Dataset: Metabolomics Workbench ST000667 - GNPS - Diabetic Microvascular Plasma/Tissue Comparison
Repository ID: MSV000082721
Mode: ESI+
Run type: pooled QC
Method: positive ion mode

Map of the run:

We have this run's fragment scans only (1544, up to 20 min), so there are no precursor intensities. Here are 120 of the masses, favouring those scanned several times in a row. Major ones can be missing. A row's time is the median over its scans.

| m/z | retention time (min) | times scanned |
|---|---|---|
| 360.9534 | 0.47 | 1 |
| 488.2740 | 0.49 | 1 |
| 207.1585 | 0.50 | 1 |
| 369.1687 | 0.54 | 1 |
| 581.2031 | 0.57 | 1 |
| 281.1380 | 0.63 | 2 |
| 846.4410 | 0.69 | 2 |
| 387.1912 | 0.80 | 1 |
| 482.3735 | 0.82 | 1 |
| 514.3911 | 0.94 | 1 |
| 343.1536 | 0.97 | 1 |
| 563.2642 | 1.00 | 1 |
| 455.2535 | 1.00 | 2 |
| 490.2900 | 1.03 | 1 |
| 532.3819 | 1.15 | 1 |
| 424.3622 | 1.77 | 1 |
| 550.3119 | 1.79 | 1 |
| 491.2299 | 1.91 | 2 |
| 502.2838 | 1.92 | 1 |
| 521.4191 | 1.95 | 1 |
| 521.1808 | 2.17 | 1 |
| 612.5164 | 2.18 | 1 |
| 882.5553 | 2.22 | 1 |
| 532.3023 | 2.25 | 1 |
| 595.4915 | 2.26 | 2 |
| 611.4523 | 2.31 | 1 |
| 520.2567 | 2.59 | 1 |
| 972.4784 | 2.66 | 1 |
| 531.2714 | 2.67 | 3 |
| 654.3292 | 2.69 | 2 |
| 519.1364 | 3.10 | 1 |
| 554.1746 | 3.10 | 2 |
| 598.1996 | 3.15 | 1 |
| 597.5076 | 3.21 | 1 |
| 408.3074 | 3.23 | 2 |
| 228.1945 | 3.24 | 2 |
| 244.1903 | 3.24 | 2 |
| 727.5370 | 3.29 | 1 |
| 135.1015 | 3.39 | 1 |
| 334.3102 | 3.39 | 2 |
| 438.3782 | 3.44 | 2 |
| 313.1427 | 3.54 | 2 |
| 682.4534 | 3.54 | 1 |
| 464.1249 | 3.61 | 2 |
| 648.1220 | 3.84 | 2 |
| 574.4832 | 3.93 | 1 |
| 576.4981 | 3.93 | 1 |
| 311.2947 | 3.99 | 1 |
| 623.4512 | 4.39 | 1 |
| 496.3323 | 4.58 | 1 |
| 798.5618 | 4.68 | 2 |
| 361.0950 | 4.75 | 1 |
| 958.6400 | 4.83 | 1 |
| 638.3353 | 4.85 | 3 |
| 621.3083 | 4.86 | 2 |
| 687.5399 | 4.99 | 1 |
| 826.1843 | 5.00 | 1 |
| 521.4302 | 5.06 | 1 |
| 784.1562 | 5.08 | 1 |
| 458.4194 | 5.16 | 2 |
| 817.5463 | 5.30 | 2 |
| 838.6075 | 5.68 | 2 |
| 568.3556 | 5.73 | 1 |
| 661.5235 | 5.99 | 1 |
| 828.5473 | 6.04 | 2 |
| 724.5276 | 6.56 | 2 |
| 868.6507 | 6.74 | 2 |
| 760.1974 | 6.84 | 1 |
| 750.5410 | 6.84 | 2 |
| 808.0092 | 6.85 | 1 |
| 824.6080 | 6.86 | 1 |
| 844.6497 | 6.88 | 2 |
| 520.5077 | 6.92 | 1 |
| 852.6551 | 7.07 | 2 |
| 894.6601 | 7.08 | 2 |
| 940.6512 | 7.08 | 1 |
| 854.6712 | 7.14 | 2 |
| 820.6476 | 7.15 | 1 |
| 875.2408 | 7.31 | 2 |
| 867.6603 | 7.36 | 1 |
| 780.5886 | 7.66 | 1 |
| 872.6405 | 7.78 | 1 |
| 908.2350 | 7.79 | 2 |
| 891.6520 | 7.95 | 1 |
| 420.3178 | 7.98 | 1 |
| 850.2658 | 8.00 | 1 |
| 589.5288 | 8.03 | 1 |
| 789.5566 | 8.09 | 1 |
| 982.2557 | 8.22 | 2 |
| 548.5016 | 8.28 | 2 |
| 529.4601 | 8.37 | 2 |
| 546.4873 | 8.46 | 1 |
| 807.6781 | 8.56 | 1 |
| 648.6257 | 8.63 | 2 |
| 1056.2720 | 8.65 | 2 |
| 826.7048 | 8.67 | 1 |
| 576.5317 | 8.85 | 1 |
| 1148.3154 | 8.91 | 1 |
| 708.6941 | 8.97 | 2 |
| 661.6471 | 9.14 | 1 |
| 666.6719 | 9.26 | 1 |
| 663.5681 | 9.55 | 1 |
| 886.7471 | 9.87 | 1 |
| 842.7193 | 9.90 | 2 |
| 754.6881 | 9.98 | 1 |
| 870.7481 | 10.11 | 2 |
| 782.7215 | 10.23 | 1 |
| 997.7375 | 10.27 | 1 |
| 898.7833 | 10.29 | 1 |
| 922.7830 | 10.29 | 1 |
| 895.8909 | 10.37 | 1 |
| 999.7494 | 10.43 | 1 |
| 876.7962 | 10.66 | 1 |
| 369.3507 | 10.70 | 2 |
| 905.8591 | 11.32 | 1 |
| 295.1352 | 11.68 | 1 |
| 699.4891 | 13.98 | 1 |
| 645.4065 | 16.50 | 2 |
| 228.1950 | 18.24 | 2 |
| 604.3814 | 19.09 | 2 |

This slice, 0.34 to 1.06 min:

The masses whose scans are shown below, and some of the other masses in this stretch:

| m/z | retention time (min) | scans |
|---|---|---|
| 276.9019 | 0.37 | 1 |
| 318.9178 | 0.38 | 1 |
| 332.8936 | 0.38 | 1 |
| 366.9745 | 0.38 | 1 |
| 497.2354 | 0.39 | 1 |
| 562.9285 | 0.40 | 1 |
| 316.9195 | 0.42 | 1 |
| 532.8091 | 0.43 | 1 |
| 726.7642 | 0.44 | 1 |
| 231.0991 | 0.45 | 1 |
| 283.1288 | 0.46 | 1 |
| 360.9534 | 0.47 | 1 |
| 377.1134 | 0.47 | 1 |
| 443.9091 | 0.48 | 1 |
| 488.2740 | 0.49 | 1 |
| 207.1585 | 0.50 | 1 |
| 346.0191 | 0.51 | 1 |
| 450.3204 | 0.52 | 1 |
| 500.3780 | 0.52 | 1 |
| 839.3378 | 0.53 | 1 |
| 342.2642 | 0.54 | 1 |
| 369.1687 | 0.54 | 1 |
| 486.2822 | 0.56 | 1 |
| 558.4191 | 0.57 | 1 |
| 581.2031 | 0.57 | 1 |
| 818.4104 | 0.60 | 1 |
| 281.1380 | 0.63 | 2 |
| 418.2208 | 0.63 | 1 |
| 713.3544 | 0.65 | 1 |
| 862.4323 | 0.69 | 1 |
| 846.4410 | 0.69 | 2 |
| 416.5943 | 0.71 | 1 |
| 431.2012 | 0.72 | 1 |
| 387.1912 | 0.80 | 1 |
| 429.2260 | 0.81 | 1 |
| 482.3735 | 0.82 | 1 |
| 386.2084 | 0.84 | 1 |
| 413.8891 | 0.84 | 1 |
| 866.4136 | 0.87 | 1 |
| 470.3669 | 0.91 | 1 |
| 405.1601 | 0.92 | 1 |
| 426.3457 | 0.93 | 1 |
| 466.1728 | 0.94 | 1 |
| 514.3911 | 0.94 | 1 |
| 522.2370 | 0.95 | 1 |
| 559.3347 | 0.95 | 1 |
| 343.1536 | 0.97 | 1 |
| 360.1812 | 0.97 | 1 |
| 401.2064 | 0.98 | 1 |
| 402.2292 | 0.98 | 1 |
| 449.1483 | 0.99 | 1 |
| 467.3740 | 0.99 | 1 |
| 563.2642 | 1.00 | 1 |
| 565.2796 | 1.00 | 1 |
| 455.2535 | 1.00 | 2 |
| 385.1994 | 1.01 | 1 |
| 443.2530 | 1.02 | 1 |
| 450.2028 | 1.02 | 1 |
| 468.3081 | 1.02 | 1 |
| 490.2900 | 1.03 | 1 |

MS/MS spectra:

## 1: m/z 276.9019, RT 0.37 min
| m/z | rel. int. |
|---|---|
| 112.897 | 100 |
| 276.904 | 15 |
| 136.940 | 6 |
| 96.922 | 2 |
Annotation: Reads as salt cluster ion (C4H6O4ClNa2K2+).

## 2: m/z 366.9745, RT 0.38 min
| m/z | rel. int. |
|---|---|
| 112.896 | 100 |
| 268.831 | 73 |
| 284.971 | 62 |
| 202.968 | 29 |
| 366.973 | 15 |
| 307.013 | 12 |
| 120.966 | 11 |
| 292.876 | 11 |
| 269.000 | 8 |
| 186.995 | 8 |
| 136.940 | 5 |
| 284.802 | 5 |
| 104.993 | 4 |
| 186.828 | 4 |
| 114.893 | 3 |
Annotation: Reads as inorganic or metal-containing ion.

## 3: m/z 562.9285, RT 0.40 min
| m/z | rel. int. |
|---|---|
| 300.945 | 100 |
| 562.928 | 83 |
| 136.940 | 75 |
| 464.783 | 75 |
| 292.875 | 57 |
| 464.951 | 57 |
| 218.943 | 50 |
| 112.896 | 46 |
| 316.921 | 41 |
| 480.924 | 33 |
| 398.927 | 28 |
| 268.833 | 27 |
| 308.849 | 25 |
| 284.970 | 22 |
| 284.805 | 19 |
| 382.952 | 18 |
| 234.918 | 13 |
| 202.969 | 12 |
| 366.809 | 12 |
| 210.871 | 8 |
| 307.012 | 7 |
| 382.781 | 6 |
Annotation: Reads as inorganic or metal-containing ion.

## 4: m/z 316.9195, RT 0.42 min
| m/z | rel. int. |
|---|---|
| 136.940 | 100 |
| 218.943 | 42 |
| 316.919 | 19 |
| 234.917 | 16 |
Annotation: Reads as salt cluster ion (C4H9O8PNaK2+).

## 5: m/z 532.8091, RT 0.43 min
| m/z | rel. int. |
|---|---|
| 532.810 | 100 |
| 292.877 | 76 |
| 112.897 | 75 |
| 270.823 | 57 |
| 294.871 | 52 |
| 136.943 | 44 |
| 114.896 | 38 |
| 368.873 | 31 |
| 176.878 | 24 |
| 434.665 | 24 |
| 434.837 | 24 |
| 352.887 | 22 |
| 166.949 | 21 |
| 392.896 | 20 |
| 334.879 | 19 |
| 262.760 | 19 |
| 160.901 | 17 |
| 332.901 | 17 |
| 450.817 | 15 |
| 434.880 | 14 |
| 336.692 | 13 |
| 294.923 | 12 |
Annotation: Reads as inorganic or metal-containing ion.

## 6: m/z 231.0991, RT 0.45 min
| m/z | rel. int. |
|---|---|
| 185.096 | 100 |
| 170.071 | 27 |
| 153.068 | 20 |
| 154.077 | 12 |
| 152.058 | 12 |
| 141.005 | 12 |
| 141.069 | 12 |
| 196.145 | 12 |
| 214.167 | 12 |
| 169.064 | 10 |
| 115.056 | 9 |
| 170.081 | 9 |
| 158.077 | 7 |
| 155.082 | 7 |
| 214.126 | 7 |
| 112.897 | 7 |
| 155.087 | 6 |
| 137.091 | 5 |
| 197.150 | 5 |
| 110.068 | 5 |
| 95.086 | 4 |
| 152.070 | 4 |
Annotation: Tentative composition C14H15O3+. The call may need more than this one scan.
Fragment ions: 95.086: C7H11+; 141.069: C11H9+ loss of C3H6O3; 169.064: C12H9O+ loss of C2H6O2; 185.096: C13H13O+ loss of CH2O2

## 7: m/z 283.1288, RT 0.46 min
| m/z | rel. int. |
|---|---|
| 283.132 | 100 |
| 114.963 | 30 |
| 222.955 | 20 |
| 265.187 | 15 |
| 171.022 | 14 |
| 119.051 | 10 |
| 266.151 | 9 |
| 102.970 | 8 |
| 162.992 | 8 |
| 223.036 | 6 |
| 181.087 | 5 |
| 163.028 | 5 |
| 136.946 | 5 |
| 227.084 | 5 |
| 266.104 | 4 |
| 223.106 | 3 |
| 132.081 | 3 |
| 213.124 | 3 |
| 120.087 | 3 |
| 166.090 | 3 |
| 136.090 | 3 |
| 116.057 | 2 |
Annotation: Precursor loses NH3 to 266.104. Low-mass fragments fit 132.081 C9H10N+.

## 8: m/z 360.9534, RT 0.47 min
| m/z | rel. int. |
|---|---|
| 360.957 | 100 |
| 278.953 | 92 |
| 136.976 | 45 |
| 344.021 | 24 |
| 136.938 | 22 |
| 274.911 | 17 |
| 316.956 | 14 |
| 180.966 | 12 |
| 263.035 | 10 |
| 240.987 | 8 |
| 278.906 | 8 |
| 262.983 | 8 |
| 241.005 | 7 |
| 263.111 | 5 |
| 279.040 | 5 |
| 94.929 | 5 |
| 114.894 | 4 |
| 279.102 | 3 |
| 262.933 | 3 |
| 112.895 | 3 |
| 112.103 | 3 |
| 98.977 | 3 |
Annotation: Reads as inorganic or metal-containing ion.

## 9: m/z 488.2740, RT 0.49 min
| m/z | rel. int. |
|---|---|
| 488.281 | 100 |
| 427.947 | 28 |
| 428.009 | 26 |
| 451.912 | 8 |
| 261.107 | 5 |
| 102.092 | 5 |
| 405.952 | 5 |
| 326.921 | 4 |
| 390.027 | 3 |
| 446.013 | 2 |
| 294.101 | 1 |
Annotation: The ion is C26H43KNO5+. Another ion of the same compound would help confirm this.

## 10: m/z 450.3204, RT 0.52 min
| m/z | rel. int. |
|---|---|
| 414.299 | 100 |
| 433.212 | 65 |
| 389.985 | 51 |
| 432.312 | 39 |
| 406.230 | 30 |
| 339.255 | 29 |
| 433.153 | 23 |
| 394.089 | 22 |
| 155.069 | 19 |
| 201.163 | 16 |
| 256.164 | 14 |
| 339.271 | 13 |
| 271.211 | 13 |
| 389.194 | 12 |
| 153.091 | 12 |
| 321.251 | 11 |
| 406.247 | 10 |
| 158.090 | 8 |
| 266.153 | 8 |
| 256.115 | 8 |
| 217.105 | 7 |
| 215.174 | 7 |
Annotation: Ion C26H44NO5+, likely [M+H]+ of C26H43NO5; structure open.

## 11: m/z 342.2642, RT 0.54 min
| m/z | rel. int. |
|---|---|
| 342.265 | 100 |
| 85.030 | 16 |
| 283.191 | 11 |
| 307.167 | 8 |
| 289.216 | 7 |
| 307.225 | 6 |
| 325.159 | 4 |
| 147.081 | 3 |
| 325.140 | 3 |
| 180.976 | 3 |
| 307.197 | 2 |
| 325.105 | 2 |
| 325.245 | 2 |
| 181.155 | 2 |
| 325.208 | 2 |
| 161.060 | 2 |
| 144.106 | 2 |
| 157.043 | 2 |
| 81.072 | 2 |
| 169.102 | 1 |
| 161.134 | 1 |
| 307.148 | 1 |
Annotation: Precursor loses C3H9N to 283.191.

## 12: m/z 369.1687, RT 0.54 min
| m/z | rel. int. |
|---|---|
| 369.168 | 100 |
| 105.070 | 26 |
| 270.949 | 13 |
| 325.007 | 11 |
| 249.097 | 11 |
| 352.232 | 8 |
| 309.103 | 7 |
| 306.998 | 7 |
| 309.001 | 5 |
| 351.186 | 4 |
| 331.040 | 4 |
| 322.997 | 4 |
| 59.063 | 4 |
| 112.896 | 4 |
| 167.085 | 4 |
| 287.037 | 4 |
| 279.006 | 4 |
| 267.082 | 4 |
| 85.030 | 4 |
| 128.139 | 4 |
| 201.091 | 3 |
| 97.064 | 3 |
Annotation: Low-mass fragments fit 105.070 C8H9+, 85.030 C4H5O2+.

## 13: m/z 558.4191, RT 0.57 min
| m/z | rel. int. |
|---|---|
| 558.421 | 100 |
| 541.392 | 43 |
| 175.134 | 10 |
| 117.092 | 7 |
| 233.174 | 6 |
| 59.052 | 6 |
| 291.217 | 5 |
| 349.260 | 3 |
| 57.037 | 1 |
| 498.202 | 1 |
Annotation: [M+NH4]+ of C27H56O10; best candidate, uncertain: PPG (9), CC(O)COC(C)COC(C)COC(C)COC(C)COC(C)COC(C)COC(C)COC(C)CO.
Candidates for C27H56O10 [M+NH4]+, with the chance of each: PPG (9), CC(O)COC(C)COC(C)COC(C)COC(C)COC(C)COC(C)COC(C)COC(C)CO (0.67); something else (0.33)
Fragment ions: 117.092: C6H13O2+; 175.134: C9H19O3+; 233.174: C12H25O4+; 291.217: C15H31O5+; 541.392: C27H57O10+ loss of NH3; 558.421: C27H60NO10+ (precursor)

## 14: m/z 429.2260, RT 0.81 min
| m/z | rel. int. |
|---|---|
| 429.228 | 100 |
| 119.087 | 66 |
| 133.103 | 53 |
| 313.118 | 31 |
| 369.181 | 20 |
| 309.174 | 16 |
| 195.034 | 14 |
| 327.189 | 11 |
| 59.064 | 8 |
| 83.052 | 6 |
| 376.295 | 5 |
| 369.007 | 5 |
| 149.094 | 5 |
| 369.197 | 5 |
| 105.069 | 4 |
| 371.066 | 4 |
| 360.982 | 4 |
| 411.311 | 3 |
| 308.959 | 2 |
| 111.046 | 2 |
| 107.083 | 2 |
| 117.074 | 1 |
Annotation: Low-mass fragments fit 133.103 C10H13+, 119.087 C9H11+.

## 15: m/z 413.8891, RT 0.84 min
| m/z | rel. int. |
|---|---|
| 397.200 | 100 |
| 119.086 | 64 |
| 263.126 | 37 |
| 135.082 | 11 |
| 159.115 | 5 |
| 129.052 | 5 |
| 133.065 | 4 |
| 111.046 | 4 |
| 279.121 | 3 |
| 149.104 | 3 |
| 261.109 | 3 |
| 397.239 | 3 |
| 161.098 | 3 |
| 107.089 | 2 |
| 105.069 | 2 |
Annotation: Low-mass fragments fit 135.082 C9H11O+, 119.086 C9H11+.

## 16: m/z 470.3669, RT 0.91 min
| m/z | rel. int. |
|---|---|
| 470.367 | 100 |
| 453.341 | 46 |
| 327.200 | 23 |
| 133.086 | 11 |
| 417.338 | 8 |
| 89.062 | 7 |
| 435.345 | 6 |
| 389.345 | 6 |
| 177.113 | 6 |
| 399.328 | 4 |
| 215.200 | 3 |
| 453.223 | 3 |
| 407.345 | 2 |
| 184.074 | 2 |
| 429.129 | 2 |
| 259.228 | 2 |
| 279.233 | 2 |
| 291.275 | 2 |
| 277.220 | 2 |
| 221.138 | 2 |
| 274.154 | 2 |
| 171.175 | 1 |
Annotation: Ion C23H52NO8+, likely [M+NH4]+ of C23H48O8; structure open. This scan alone may not settle the call.
Candidates for C23H48O8 [M+NH4]+, with the chance of each: CCCCCCCCCOCCOCCOCCOCCOCCOCCOCCO (0.43); something else (0.57)
Fragment ions: 133.086: C6H13O3+; 177.113: C8H17O4+; 215.200: C13H27O2+; 327.200: C14H31O8+; 453.341: C23H49O8+ loss of NH3; 470.367: C23H52NO8+ (precursor)

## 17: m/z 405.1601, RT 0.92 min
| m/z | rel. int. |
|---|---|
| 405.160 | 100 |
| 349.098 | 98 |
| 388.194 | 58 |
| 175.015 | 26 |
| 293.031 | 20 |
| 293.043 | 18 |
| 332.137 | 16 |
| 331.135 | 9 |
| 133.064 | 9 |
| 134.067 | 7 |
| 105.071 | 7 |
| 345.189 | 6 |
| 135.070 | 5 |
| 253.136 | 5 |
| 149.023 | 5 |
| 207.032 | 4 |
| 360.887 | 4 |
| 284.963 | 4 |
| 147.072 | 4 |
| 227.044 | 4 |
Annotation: Precursor loses C4H8 to 349.098. Low-mass fragments fit 105.071 C8H9+.

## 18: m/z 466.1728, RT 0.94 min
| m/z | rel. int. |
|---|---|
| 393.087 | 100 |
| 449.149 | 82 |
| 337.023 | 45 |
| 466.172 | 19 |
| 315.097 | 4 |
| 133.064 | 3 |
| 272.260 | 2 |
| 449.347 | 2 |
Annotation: Tentative formulas, best first: C26H25N3NaO4+ 0.16. Precursor loses NH3 to 449.149.

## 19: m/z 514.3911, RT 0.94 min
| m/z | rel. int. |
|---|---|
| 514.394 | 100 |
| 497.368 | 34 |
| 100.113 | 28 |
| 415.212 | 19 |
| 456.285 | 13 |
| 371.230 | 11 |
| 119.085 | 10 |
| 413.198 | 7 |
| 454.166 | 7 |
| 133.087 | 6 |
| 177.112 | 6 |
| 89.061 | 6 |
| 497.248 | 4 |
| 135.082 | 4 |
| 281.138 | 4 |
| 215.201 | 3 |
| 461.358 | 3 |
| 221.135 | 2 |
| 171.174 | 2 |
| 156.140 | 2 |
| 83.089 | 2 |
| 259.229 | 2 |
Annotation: Tentative composition C25H56NO9+.
Fragment ions: 89.061: C4H9O2+; 119.085: C9H11+; 133.087: C6H13O3+; 135.082: C9H11O+; 156.140: C9H18NO+; 171.174: C11H23O+; 177.112: C8H17O4+; 215.201: C13H27O2+; 371.230: C16H35O9+; 497.368: C25H53O9+ loss of NH3; 514.394: C25H56NO9+ (precursor)

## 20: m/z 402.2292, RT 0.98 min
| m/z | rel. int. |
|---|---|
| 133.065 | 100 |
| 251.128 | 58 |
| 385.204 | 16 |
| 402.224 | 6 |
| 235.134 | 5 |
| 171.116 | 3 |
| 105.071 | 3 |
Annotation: Tentative composition C23H32NO5+.
Fragment ions: 133.065: C9H9O+; 235.134: C14H19O3+; 251.128: C14H19O4+; 385.204: C23H29O5+ loss of NH3; 402.224: C23H32NO5+ (precursor)

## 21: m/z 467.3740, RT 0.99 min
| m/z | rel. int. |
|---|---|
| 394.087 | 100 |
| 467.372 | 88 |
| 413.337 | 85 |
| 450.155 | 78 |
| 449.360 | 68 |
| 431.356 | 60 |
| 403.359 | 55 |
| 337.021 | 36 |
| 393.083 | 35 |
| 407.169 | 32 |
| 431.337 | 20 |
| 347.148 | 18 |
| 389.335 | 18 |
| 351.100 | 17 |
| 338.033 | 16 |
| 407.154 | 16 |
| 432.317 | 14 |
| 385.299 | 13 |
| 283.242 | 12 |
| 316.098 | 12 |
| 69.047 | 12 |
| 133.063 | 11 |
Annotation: Tentative composition C28H51O5+. This scan alone may not settle the call.

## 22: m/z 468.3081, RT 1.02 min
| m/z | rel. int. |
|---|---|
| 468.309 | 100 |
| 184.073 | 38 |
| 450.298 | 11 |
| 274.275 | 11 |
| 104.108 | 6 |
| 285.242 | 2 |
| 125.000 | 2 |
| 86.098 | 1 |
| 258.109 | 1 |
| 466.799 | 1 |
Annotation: LPC 14:0, C22H46NO7P, [M+H]+; lysophosphatidylcholine by its class-specific fragments.
Fragment ions: 104.108: C5H14NO+; 125.000: C2H6O4P+; 184.073: C5H15NO4P+; 274.275: C16H36NO2+; 285.242: C17H33O3+; 450.298: C22H45NO6P+ loss of H2O; 468.309: C22H47NO7P+ (precursor)

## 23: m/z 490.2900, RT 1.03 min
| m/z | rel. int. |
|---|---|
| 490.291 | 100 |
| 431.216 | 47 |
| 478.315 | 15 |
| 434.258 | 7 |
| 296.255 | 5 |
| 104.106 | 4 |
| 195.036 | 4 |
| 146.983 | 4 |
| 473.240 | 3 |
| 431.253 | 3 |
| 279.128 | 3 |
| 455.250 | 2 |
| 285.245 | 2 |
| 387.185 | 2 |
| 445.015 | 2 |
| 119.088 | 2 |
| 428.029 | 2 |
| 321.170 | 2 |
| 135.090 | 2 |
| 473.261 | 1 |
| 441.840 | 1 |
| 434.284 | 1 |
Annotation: Appears at about the same time as scan 22, and together they fit one molecule, C22H46NO7P, as [M+H]+ there and [M+Na]+ here. A weak lead: LPC 14:0, C22H46NO7P, [M+Na]+.
Fragment ions: 104.106: C5H14NO+; 296.255: C16H35NNaO2+; 431.216: C19H37NaO7P+ loss of C3H9N; 431.253: C20H41NaO6P+ loss of C2H5NO; 490.291: C22H46NNaO7P+ (precursor)

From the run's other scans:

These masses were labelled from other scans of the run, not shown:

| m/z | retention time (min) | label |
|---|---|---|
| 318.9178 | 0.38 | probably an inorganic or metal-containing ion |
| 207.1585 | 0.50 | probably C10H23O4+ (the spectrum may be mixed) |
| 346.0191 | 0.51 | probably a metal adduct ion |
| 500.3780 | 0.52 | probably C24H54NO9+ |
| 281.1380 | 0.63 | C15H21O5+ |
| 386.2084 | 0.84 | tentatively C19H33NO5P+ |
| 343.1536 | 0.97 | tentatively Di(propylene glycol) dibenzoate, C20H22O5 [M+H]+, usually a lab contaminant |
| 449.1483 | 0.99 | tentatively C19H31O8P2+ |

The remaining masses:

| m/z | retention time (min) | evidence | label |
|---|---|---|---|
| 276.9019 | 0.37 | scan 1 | probably a salt cluster ion |
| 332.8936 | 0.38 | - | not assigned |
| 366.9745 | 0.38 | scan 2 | probably an inorganic or metal-containing ion |
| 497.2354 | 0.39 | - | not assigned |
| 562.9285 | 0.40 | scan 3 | probably an inorganic or metal-containing ion |
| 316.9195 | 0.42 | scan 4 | probably a salt cluster ion |
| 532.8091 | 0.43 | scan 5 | probably an inorganic or metal-containing ion |
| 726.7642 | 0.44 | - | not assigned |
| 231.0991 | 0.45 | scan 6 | tentatively C14H15O3+ |
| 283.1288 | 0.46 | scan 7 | not assigned |
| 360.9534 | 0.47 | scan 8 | probably an inorganic or metal-containing ion |
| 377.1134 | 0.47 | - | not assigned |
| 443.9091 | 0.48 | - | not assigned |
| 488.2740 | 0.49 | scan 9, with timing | probably [M+K]+ of the molecule that gives 450.3204 (C26H43NO5) |
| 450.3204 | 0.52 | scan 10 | probably C26H43NO5 [M+H]+ |
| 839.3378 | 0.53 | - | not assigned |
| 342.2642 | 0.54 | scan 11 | not assigned |
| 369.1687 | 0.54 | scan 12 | not assigned |
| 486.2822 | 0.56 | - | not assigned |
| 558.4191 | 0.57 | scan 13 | tentatively PPG (9), C27H56O10 [M+NH4]+, usually a lab contaminant |
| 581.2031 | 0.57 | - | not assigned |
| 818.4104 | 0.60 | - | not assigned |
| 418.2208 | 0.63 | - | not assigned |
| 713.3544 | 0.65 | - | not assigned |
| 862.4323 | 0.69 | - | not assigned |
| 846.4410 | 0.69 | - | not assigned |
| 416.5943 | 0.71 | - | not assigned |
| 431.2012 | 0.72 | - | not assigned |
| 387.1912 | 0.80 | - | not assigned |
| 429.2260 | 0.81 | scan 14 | not assigned |
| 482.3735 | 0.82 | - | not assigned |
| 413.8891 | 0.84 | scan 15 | not assigned |
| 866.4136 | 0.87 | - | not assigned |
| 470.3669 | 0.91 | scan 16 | probably C23H48O8 [M+NH4]+ |
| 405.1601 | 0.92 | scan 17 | not assigned |
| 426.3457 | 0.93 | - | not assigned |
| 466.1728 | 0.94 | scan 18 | not assigned |
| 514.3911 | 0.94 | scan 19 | tentatively C25H56NO9+ |
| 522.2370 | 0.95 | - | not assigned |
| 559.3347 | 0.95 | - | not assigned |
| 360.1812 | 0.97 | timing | probably [M+NH4]+ of the molecule that gives 343.1536 (tentatively Di(propylene glycol) dibenzoate), usually a lab contaminant |
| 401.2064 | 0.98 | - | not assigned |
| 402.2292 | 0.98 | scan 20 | tentatively C23H32NO5+ |
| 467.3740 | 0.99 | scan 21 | tentatively C28H51O5+ |
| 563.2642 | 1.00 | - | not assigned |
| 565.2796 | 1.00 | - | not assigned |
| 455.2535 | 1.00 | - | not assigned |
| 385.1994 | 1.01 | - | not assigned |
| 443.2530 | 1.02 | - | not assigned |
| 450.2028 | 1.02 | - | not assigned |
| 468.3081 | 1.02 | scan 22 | LPC 14:0, C22H46NO7P [M+H]+ |
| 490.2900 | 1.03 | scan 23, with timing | probably [M+Na]+ of the molecule that gives 468.3081 (LPC 14:0) |

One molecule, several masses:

- At 0.52 min, 2 masses probably come from one molecule, C26H43NO5: 450.3204 [M+H]+ and 488.2740 [M+K]+.
- At 0.97 min, 2 masses probably come from one molecule, tentatively Di(propylene glycol) dibenzoate (C20H22O5), usually a lab contaminant: 343.1536 [M+H]+ and 360.1812 [M+NH4]+.
- At 1.02 min, 2 masses probably come from one molecule, LPC 14:0 (C22H46NO7P): 468.3081 [M+H]+ and 490.2900 [M+Na]+.